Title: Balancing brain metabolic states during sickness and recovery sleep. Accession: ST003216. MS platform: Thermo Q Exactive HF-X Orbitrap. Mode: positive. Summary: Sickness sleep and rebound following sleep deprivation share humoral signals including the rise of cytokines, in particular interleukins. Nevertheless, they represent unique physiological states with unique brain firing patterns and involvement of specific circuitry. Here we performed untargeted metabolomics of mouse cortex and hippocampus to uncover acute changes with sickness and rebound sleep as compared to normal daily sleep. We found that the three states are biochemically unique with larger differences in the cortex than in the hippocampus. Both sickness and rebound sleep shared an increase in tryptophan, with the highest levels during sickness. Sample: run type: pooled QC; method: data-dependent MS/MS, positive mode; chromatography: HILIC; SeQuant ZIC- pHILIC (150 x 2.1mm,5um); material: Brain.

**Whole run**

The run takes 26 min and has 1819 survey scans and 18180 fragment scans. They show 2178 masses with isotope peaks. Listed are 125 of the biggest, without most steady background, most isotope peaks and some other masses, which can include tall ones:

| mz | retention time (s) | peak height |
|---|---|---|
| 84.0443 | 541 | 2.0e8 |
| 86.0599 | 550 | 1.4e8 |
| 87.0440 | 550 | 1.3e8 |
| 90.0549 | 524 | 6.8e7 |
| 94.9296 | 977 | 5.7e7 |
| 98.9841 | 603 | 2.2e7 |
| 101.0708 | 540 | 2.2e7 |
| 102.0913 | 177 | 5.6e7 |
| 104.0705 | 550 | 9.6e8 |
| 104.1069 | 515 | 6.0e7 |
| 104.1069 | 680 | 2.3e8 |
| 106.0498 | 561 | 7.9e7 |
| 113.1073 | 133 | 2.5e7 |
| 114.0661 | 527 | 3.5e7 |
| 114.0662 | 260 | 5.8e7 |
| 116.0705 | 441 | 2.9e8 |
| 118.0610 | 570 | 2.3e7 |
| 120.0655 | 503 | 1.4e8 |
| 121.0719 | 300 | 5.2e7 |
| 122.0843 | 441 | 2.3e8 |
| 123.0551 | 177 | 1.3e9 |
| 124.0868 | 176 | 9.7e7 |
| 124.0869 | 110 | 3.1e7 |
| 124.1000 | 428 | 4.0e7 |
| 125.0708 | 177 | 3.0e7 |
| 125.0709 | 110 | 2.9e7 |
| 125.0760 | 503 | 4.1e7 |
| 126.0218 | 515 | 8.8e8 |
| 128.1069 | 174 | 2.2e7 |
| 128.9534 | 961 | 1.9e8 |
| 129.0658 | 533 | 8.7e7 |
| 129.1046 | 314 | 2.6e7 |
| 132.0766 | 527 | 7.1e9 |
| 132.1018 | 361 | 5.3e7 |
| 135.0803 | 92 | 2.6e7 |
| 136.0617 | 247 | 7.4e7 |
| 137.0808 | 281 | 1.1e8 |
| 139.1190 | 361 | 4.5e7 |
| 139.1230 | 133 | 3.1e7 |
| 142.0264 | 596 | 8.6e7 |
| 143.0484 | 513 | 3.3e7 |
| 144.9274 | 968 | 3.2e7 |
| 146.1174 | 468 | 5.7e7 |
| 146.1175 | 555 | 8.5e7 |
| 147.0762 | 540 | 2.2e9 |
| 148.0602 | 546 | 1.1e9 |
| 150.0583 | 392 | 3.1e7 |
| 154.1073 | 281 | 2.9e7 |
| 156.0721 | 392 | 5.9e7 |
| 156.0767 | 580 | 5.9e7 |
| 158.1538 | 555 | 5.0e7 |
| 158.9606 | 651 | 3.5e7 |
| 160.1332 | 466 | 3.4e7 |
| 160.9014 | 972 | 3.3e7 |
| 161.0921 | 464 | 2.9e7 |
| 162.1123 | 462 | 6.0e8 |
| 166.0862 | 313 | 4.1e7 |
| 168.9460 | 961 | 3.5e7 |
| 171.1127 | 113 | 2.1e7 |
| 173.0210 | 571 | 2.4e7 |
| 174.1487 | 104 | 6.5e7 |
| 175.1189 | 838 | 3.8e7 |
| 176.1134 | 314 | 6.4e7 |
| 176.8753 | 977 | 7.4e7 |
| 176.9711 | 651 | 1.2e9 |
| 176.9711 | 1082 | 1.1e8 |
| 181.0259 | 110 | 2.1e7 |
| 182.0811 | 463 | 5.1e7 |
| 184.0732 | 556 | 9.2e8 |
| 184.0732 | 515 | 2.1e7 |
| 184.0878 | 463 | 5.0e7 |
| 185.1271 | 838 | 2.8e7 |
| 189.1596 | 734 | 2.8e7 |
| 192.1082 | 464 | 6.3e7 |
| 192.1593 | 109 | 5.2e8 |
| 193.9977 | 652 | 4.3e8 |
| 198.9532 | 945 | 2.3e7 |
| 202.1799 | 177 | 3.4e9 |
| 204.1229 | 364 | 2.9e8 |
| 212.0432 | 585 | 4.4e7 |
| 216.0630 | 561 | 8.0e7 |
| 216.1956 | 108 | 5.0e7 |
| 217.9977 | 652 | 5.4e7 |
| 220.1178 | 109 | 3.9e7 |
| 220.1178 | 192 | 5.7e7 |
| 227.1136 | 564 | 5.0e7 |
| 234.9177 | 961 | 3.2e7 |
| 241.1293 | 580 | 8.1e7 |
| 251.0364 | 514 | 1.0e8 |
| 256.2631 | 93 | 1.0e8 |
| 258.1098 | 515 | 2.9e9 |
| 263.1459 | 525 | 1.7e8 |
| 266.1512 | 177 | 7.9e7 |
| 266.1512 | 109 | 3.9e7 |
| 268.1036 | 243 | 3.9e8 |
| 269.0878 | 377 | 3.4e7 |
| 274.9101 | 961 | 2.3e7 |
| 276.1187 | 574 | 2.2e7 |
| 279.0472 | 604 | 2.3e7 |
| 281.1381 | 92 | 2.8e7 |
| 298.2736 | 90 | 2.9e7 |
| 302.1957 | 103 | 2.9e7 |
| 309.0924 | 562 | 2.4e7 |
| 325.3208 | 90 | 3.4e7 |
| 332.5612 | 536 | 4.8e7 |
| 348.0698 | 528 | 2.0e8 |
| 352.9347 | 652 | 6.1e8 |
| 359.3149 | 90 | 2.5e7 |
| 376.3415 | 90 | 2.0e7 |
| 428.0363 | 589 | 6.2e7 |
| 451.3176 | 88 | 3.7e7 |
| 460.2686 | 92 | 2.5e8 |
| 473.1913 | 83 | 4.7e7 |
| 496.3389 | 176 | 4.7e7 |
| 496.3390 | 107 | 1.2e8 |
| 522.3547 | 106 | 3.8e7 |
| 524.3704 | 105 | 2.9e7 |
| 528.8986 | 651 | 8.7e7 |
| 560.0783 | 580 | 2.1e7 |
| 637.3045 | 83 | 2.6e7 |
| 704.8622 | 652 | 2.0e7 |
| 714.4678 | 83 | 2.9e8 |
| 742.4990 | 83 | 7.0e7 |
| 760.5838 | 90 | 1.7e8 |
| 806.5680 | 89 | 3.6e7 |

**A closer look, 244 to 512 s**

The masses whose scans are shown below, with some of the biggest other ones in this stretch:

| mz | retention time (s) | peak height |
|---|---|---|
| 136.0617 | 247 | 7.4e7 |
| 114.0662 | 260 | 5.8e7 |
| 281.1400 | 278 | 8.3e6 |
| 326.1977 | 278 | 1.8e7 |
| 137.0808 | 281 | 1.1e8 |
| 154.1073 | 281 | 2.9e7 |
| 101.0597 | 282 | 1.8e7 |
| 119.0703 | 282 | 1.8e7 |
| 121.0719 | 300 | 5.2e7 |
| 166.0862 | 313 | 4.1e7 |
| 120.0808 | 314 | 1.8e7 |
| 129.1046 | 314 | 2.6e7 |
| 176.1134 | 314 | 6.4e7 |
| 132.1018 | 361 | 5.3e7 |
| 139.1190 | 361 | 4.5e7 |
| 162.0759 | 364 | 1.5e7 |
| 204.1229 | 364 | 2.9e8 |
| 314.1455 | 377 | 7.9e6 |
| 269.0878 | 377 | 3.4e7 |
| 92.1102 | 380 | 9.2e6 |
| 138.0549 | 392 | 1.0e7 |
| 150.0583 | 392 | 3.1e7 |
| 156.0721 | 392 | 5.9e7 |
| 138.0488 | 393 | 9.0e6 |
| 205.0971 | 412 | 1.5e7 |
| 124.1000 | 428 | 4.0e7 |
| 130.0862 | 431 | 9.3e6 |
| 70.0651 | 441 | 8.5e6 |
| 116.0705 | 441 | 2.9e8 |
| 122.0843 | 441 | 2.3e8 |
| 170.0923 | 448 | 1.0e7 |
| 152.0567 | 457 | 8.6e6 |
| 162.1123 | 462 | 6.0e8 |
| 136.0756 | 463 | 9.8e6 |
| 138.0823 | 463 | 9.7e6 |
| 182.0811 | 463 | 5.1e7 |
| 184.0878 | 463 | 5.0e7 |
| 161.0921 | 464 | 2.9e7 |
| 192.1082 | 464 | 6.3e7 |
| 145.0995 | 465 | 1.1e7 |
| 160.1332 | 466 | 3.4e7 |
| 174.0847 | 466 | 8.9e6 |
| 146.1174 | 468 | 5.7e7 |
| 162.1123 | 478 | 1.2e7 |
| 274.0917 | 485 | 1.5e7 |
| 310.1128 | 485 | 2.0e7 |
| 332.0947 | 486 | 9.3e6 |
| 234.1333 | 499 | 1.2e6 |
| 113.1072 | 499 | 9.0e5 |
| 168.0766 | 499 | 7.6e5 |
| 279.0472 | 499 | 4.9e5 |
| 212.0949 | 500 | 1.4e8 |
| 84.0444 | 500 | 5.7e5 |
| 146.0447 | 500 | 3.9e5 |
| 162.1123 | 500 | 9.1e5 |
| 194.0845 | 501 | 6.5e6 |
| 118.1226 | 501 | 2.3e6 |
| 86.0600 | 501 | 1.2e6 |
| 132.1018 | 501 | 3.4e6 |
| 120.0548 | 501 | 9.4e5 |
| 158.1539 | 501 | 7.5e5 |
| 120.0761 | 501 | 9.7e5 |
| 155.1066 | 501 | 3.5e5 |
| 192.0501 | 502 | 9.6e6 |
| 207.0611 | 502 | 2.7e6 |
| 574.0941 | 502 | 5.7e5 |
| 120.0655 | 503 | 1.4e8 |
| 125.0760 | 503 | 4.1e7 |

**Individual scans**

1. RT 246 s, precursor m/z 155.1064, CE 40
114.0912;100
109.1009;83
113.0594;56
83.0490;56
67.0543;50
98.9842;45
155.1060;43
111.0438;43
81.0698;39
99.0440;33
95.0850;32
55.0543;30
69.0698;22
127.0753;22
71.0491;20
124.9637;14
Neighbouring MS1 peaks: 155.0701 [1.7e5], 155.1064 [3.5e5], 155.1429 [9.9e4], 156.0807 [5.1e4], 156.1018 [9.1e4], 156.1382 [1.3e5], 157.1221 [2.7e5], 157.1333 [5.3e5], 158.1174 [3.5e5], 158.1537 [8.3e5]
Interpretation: Ion C9H15O2+, likely [M+H]+ of C9H14O2; structure open.
Peak formulas, by exact mass:
  55.0543 C4H7+
  67.0543 C5H7+ (loss of C4H8O2)
  69.0698 C5H9+ (loss of C4H6O2)
  71.0491 C4H7O+ (loss of C5H8O)
  81.0698 C6H9+ (loss of C3H6O2)
  83.0490 C5H7O+ (loss of C4H8O)
  95.0850 C7H11+ (loss of C2H4O2)
  99.0440 C5H7O2+ (loss of C4H8)
  109.1009 C8H13+ (loss of CH2O2)
  111.0438 C6H7O2+ (loss of C3H8)
  113.0594 C6H9O2+ (loss of C3H6)
  127.0753 C7H11O2+ (loss of C2H4)
  155.1060 C9H15O2+ (precursor)

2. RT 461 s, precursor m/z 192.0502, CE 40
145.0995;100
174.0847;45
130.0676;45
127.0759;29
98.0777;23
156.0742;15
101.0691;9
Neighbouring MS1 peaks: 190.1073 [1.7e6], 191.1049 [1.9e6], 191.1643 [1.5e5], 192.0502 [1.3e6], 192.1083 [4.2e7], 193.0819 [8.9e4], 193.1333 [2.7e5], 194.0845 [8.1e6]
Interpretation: The ion is C6H10NO6+. This scan alone may not settle the call. Much of the strong signal is not assigned to this ion. The spectrum may be mixed.

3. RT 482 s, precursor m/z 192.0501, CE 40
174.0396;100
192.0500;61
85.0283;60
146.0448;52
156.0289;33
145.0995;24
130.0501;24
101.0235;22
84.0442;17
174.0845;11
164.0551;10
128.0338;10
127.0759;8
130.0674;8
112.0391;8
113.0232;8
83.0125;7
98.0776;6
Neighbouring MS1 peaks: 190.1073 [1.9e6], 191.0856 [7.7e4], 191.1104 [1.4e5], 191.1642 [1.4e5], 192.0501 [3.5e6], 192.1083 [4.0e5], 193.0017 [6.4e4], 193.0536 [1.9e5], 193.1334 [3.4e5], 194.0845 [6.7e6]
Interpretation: The ion is C6H10NO6+.
Peak formulas, by exact mass:
  83.0125 C4H3O2+
  84.0442 C4H6NO+
  85.0283 C4H5O2+
  101.0235 C4H5O3+ (loss of C2H5NO3)
  112.0391 C5H6NO2+ (loss of CH4O4)
  113.0232 C5H5O3+ (loss of CH5NO3)
  128.0338 C5H6NO3+ (loss of CH2O2 + H2O)
  130.0501 C5H8NO3+ (loss of CH2O3)
  146.0448 C5H8NO4+ (loss of CH2O2)
  156.0289 C6H6NO4+ (loss of 2 H2O)
  164.0551 C5H10NO5+ (loss of CO)
  174.0396 C6H8NO5+ (loss of H2O)
  192.0500 C6H10NO6+ (precursor)

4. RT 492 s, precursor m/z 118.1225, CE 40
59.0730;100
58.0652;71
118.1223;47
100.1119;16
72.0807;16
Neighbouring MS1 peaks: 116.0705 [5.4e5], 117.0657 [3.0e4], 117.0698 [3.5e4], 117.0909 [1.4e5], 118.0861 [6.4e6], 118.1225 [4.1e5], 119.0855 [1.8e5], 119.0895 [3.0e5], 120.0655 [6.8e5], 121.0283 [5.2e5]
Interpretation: Likely N,N-Diethylethanolamine, CCN(CC)CCO (C6H15NO, [M+H]+). The spectrum may be mixed.
Peak formulas, by exact mass:
  58.0652 C3H8N+ (loss of C3H8O)
  72.0807 C4H10N+ (loss of C2H6O)
  100.1119 C6H14N+ (loss of H2O)
  118.1223 C6H16NO+ (precursor)
Ranked candidates for C6H15NO [M+H]+:
  N,N-Diethylethanolamine, CCN(CC)CCO (85%)
  something else (15%)

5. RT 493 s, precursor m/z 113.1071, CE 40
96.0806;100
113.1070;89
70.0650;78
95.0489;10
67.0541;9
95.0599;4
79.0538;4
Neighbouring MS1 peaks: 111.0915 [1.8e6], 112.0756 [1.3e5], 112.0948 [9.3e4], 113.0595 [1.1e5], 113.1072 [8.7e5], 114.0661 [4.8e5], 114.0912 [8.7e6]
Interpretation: The ion is C6H13N2+.
Peak formulas, by exact mass:
  67.0541 C5H7+ (loss of CH6N2)
  70.0650 C4H8N+ (loss of C2H5N)
  96.0806 C6H10N+ (loss of NH3)
  113.1070 C6H13N2+ (precursor)

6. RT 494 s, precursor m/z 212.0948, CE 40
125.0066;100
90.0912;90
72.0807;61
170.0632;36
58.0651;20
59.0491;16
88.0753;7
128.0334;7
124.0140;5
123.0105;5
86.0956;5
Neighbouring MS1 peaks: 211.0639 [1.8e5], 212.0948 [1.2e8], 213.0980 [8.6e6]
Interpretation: Ion C7H18NO4S+, likely [M+H]+ of C7H17NO4S; structure open. Class: Organic sulfonic acids and derivatives.
Peak formulas, by exact mass:
  58.0651 C3H8N+
  59.0491 C3H7O+
  72.0807 C4H10N+
  86.0956 C5H12N+
  88.0753 C4H10NO+
  90.0912 C4H12NO+
  123.0105 C3H7O3S+ (loss of C4H11NO)
Ranked candidates for C7H17NO4S [M+H]+:
  C[N+](C)(CCO)CCCS(=O)(=O)[O-] (34%)
  CCN(CCO)CCCS(=O)(=O)O (in silico) (4%)
  something else (62%)

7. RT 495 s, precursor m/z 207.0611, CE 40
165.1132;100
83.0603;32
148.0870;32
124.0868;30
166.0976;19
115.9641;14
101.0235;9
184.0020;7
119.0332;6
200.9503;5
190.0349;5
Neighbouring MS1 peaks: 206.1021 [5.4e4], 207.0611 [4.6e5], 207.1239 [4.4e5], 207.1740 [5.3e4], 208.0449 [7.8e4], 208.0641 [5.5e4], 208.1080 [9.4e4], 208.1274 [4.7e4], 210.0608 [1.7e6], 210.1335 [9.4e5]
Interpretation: Ion formula probably C6H11N2O6+. Much of the strong signal is not assigned to this ion. The spectrum may be mixed.

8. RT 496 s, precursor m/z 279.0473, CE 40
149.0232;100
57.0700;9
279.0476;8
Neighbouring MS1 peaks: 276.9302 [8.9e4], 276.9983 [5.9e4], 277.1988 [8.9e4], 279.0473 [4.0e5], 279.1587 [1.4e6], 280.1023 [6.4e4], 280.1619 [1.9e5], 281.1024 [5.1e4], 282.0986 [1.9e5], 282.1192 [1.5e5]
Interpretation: Ion formula probably C11H12NaO7+. Another ion of the same compound would help confirm this. The spectrum may be mixed.
Peak formulas, by exact mass:
  57.0700 C4H9+
  149.0232 C8H5O3+
  279.0476 C11H12NaO7+ (precursor)

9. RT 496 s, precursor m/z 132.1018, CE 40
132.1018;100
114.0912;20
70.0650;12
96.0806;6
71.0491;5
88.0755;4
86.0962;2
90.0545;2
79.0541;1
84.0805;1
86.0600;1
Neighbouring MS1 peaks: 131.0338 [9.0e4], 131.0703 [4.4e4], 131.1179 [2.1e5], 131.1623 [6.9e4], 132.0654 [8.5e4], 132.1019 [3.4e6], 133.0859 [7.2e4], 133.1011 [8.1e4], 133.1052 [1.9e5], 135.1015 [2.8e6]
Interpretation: Tentative: 4-(2-Hydroxyethyl)morpholine (C6H13NO2, [M+H]+), OCCN1CCOCC1, or a close isomer.
Peak formulas, by exact mass:
  70.0650 C4H8N+ (loss of C2H6O2)
  84.0805 C5H10N+ (loss of CH4O2)
  86.0962 C5H12N+ (loss of CH2O2)
  88.0755 C4H10NO+ (loss of C2H4O)
  114.0912 C6H12NO+ (loss of H2O)
  132.1018 C6H14NO2+ (precursor)

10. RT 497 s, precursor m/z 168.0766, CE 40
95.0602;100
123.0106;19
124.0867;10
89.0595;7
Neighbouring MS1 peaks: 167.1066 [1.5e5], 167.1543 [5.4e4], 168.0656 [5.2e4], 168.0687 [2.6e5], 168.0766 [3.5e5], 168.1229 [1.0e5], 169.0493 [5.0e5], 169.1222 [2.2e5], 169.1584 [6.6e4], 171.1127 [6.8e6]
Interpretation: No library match. Formula candidates: C7H10N3O2+ 0.88. If right, neutral C7H9N3O2, [M+H]+. Under C7H10N3O2+: assigned product ions: 124.0867 C6H10N3+, 95.0602 C5H7N2+. The spectrum may be mixed.

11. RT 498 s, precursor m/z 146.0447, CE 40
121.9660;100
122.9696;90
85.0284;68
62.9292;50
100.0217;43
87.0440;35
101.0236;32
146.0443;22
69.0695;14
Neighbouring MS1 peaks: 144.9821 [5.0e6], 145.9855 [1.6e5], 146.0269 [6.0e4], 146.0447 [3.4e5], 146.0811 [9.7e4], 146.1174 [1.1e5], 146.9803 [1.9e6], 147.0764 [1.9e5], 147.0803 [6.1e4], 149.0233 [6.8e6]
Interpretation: This mass peaks at the same time as that of scan 3, whose fragments include this mass, so it may be a piece broken off in the ion source. From this scan alone: Ion formula probably C5H8NO4+. Possibly formed in the source. Much of the strong signal is not assigned to this ion. The spectrum may be mixed.

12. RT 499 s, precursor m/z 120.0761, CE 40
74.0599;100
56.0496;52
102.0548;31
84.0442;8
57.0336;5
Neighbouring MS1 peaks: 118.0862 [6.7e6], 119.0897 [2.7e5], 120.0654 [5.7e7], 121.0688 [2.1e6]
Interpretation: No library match. No confident formula. Low-mass fragments fit 74.0599 C3H8NO+. The spectrum may be mixed.

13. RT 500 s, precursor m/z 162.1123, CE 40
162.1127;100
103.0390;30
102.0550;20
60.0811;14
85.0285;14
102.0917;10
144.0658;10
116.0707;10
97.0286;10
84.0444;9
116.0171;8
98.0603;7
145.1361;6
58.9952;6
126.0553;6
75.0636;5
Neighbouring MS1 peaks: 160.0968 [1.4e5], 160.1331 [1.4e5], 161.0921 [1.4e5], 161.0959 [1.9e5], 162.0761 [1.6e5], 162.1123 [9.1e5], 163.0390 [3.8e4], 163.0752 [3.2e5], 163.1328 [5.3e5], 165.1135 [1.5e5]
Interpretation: The ion is C7H16NO3+.
Peak formulas, by exact mass:
  60.0811 C3H10N+
  84.0444 C4H6NO+
  85.0285 C4H5O2+
  98.0603 C5H8NO+
  102.0550 C4H8NO2+ (loss of C3H8O)
  102.0917 C5H12NO+ (loss of C2H4O2)
  103.0390 C4H7O3+ (loss of C3H9N)
  116.0707 C5H10NO2+ (loss of C2H6O)
  162.1127 C7H16NO3+ (precursor)

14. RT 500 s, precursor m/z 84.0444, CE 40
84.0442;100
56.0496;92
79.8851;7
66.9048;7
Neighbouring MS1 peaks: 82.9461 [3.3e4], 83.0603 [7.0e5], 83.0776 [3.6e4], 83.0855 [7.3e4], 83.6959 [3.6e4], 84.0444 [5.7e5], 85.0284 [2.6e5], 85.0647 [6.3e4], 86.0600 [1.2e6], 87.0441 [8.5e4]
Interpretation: Ion C4H6NO+, likely [M+H]+ of C4H5NO; structure open.
Peak formulas, by exact mass:
  56.0496 C3H6N+ (loss of CO)
  84.0442 C4H6NO+ (precursor)

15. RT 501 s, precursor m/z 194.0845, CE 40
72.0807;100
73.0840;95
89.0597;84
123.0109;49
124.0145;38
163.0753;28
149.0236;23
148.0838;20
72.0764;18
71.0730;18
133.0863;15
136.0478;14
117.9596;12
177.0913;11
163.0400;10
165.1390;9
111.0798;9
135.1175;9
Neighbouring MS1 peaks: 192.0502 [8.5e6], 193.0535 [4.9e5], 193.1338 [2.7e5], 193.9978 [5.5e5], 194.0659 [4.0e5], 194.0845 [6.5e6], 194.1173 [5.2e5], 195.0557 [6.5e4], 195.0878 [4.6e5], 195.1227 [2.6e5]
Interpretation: Ion formula probably C7H16NO3S+.
Peak formulas, by exact mass:
  72.0807 C4H10N+
  89.0597 C4H9O2+
  111.0798 C7H11O+
  123.0109 C3H7O3S+ (loss of C4H9N)
  133.0863 C6H13O3+ (loss of CH3NS)

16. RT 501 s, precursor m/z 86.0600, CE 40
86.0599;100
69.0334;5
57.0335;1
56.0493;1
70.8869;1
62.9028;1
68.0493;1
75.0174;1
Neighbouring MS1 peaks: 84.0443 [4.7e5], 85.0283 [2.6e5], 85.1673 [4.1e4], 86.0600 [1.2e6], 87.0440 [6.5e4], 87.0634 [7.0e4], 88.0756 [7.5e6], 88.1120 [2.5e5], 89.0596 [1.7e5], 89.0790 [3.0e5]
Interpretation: The ion is C4H8NO+.
Peak formulas, by exact mass:
  56.0493 C3H6N+ (loss of CH2O)
  57.0335 C3H5O+ (loss of CH3N)
  68.0493 C4H6N+ (loss of H2O)
  69.0334 C4H5O+ (loss of NH3)
  86.0599 C4H8NO+ (precursor)

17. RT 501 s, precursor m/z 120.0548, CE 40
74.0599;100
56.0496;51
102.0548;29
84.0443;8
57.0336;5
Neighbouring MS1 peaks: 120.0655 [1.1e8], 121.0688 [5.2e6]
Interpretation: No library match. No confident formula. Low-mass fragments fit 74.0599 C3H8NO+, 57.0336 C3H5O+, 56.0496 C3H6N+. The spectrum may be mixed.

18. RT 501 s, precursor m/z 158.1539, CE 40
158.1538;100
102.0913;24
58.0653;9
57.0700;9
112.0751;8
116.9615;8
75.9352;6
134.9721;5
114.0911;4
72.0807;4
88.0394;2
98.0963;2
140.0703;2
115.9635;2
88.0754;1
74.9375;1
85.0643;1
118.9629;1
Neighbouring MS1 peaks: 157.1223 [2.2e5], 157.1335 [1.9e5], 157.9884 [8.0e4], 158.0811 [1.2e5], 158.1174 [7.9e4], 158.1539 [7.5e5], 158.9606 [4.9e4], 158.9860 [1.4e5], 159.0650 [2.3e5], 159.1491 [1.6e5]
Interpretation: The ion is C9H20NO+.
Peak formulas, by exact mass:
  57.0700 C4H9+
  58.0653 C3H8N+
  72.0807 C4H10N+ (loss of C5H10O)
  85.0643 C5H9O+ (loss of C4H11N)
  88.0754 C4H10NO+ (loss of C5H10)
  98.0963 C6H12N+ (loss of C3H8O)
  102.0913 C5H12NO+ (loss of C4H8)
  114.0911 C6H12NO+ (loss of C3H8)
  158.1538 C9H20NO+ (precursor)

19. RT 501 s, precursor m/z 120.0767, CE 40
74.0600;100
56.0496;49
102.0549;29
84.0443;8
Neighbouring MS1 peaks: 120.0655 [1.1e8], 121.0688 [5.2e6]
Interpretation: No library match. Formula candidates: C3H10N3O2+ 0.65. If right, neutral C3H9N3O2, [M+H]+. Low-mass fragments fit 74.0600 C3H8NO+, 56.0496 C3H6N+. The spectrum may be mixed.

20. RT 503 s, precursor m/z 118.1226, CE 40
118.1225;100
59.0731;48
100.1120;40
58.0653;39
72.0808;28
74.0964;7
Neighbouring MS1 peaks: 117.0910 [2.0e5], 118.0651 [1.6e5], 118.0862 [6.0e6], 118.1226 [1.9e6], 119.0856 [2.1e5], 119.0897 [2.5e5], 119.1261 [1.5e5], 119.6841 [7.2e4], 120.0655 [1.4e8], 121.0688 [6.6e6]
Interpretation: Likely N,N-Diethylethanolamine, CCN(CC)CCO (C6H15NO, [M+H]+). Class: Organonitrogen compounds. The spectrum may be mixed.
Peak formulas, by exact mass:
  58.0653 C3H8N+ (loss of C3H8O)
  72.0808 C4H10N+ (loss of C2H6O)
  74.0964 C4H12N+ (loss of C2H4O)
  100.1120 C6H14N+ (loss of H2O)
  118.1225 C6H16NO+ (precursor)
Ranked candidates for C6H15NO [M+H]+:
  N,N-Diethylethanolamine, CCN(CC)CCO (85%)
  something else (15%)

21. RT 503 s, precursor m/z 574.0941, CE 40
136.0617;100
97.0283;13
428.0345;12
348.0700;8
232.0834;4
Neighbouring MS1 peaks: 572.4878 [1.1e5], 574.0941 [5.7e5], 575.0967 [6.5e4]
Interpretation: Ion C16H26N5O14P2+, likely [M+H]+ of C16H25N5O14P2; structure open. Class: Purine nucleotides.
Peak formulas, by exact mass:
  97.0283 C5H5O2+
  136.0617 C5H6N5+
Ranked candidates for C16H25N5O14P2 [M+H]+:
  CC1OC(OP(=O)(O)OP(=O)(O)OCC2OC(n3cnc4c(N)ncnc43)C(O)C2O)C(O)C(O)C1O (17%)
  CC(OP(=O)(OCC1OC(n2cnc3c(N)ncnc32)C(O)C1O)OP(=O)(O)O)C(O)C(O)C(O)C=O (4%)
  something else (79%)

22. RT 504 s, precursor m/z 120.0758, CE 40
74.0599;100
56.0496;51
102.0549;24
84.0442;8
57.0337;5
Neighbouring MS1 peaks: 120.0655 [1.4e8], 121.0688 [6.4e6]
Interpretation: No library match. No confident formula. Low-mass fragments fit 74.0599 C3H8NO+. The spectrum may be mixed.

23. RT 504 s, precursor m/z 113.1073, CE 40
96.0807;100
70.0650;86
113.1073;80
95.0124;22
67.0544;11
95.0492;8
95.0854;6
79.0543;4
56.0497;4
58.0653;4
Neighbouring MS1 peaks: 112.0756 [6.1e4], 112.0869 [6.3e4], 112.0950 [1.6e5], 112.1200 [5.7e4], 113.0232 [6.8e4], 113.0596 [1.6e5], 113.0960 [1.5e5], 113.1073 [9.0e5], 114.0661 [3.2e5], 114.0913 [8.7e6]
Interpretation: Ion C6H13N2+, likely [M+H]+ of C6H12N2; structure open.
Peak formulas, by exact mass:
  56.0497 C3H6N+ (loss of C3H7N)
  58.0653 C3H8N+ (loss of C3H5N)
  67.0544 C5H7+ (loss of CH6N2)
  70.0650 C4H8N+ (loss of C2H5N)
  96.0807 C6H10N+ (loss of NH3)
  113.1073 C6H13N2+ (precursor)

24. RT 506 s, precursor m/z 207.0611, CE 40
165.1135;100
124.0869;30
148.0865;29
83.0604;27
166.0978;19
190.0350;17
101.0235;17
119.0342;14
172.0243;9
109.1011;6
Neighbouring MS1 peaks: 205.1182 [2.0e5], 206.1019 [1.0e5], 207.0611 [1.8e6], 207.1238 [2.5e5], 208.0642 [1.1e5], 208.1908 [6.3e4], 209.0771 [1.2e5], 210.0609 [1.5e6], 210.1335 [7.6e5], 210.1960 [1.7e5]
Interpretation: Ion formula probably C6H11N2O6+. Much of the strong signal is not assigned to this ion.

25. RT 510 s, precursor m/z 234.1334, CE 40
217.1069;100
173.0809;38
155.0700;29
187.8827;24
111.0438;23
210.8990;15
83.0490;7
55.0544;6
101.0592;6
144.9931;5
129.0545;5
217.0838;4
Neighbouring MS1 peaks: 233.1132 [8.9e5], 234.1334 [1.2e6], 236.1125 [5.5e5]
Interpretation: The ion is C10H20NO5+.
Peak formulas, by exact mass:
  55.0544 C4H7+
  83.0490 C5H7O+
  101.0592 C5H9O2+
  111.0438 C6H7O2+
  129.0545 C6H9O3+
  155.0700 C8H11O3+
  173.0809 C8H13O4+ (loss of C2H7NO)
  217.1069 C10H17O5+ (loss of NH3)

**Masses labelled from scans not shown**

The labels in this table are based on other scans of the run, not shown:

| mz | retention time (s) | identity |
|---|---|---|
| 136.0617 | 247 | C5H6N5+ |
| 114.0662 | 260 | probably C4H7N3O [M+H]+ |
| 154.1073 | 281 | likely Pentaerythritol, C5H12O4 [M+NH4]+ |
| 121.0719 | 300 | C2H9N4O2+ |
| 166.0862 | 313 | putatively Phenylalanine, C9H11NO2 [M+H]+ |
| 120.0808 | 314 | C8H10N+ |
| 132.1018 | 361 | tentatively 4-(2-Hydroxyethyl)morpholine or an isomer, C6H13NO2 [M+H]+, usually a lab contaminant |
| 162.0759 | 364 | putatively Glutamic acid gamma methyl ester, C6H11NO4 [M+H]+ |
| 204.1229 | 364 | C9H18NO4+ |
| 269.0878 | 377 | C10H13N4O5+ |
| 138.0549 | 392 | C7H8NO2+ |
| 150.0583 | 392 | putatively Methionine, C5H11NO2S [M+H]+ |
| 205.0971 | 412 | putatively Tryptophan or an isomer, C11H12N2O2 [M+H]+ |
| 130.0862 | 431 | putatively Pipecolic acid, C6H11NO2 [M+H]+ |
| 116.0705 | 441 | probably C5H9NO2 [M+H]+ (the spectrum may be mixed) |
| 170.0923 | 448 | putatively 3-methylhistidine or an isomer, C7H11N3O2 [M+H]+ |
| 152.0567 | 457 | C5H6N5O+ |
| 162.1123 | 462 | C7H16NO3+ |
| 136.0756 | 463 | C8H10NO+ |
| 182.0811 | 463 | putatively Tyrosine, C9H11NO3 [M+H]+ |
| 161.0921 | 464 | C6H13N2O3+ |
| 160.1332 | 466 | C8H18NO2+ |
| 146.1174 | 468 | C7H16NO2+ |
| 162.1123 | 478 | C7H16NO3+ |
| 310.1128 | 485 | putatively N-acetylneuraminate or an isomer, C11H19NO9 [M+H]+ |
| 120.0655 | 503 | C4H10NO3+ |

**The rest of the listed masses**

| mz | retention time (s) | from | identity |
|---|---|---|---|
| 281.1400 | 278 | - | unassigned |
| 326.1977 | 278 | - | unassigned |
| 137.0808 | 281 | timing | probably [M+H]+ of the molecule that gives 154.1073 (likely Pentaerythritol) |
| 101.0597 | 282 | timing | probably [M+H-2H2O]+ of the molecule that gives 154.1073 (likely Pentaerythritol) |
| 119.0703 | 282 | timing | probably [M+H-H2O]+ of the molecule that gives 154.1073 (likely Pentaerythritol) |
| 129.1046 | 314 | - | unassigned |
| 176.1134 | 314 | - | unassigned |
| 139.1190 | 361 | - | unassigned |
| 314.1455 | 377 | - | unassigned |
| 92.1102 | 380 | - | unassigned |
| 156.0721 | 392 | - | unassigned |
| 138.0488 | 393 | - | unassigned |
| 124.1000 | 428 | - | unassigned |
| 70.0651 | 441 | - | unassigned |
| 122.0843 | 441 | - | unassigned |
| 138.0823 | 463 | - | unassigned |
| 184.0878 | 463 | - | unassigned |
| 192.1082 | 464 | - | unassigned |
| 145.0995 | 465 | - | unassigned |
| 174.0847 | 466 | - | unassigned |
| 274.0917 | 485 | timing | probably [M+H-2H2O]+ of the molecule that gives 310.1128 (putatively N-acetylneuraminate or an isomer) |
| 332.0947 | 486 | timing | probably [M+Na]+ of the molecule that gives 310.1128 (putatively N-acetylneuraminate or an isomer) |
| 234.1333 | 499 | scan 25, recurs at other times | C10H20NO5+ (perhaps background, or a peak's tail) |
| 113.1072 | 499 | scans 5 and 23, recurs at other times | probably C6H12N2 [M+H]+ (perhaps background, or a peak's tail) |
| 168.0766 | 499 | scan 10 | unassigned |
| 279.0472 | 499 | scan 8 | tentatively C11H12NaO7+ (the spectrum may be mixed) |
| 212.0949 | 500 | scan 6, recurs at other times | probably C7H17NO4S [M+H]+ (perhaps background, or a peak's tail) |
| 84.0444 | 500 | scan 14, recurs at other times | probably C4H5NO [M+H]+ (perhaps background, or a peak's tail) |
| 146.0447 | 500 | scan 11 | tentatively C5H8NO4+ (the spectrum may be mixed) |
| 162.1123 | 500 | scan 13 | C7H16NO3+ |
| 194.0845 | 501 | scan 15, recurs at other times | tentatively C7H16NO3S+ (perhaps background, or a peak's tail) |
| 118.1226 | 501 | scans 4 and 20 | likely N,N-Diethylethanolamine, C6H15NO [M+H]+ (the spectrum may be mixed), usually a lab contaminant |
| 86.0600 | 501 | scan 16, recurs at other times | C4H8NO+ (perhaps background, or a peak's tail) |
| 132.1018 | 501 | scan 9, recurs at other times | tentatively 4-(2-Hydroxyethyl)morpholine or an isomer, C6H13NO2 [M+H]+, usually a lab contaminant (perhaps background, or a peak's tail) |
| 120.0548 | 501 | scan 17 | unassigned |
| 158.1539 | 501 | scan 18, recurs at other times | C9H20NO+ (perhaps background, or a peak's tail) |
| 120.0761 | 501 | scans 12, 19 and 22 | unassigned |
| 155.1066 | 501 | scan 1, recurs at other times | probably C9H14O2 [M+H]+ (perhaps background, or a peak's tail) |
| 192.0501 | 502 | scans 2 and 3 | probably C6H10NO6+ (the spectrum may be mixed) |
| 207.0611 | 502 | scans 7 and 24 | tentatively C6H11N2O6+ (the spectrum may be mixed) |
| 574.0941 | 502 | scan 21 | probably C16H25N5O14P2 [M+H]+ |
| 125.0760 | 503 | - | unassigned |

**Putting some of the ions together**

- At 281 s, 4 masses probably come from one molecule, likely Pentaerythritol (C5H12O4): 154.1073 [M+NH4]+, 137.0808 [M+H]+, 119.0703 [M+H-H2O]+ and 101.0597 [M+H-2H2O]+.
- At 485 s, 3 masses probably come from one molecule, putatively N-acetylneuraminate or an isomer (C11H19NO9): 310.1128 [M+H]+, 332.0947 [M+Na]+ and 274.0917 [M+H-2H2O]+.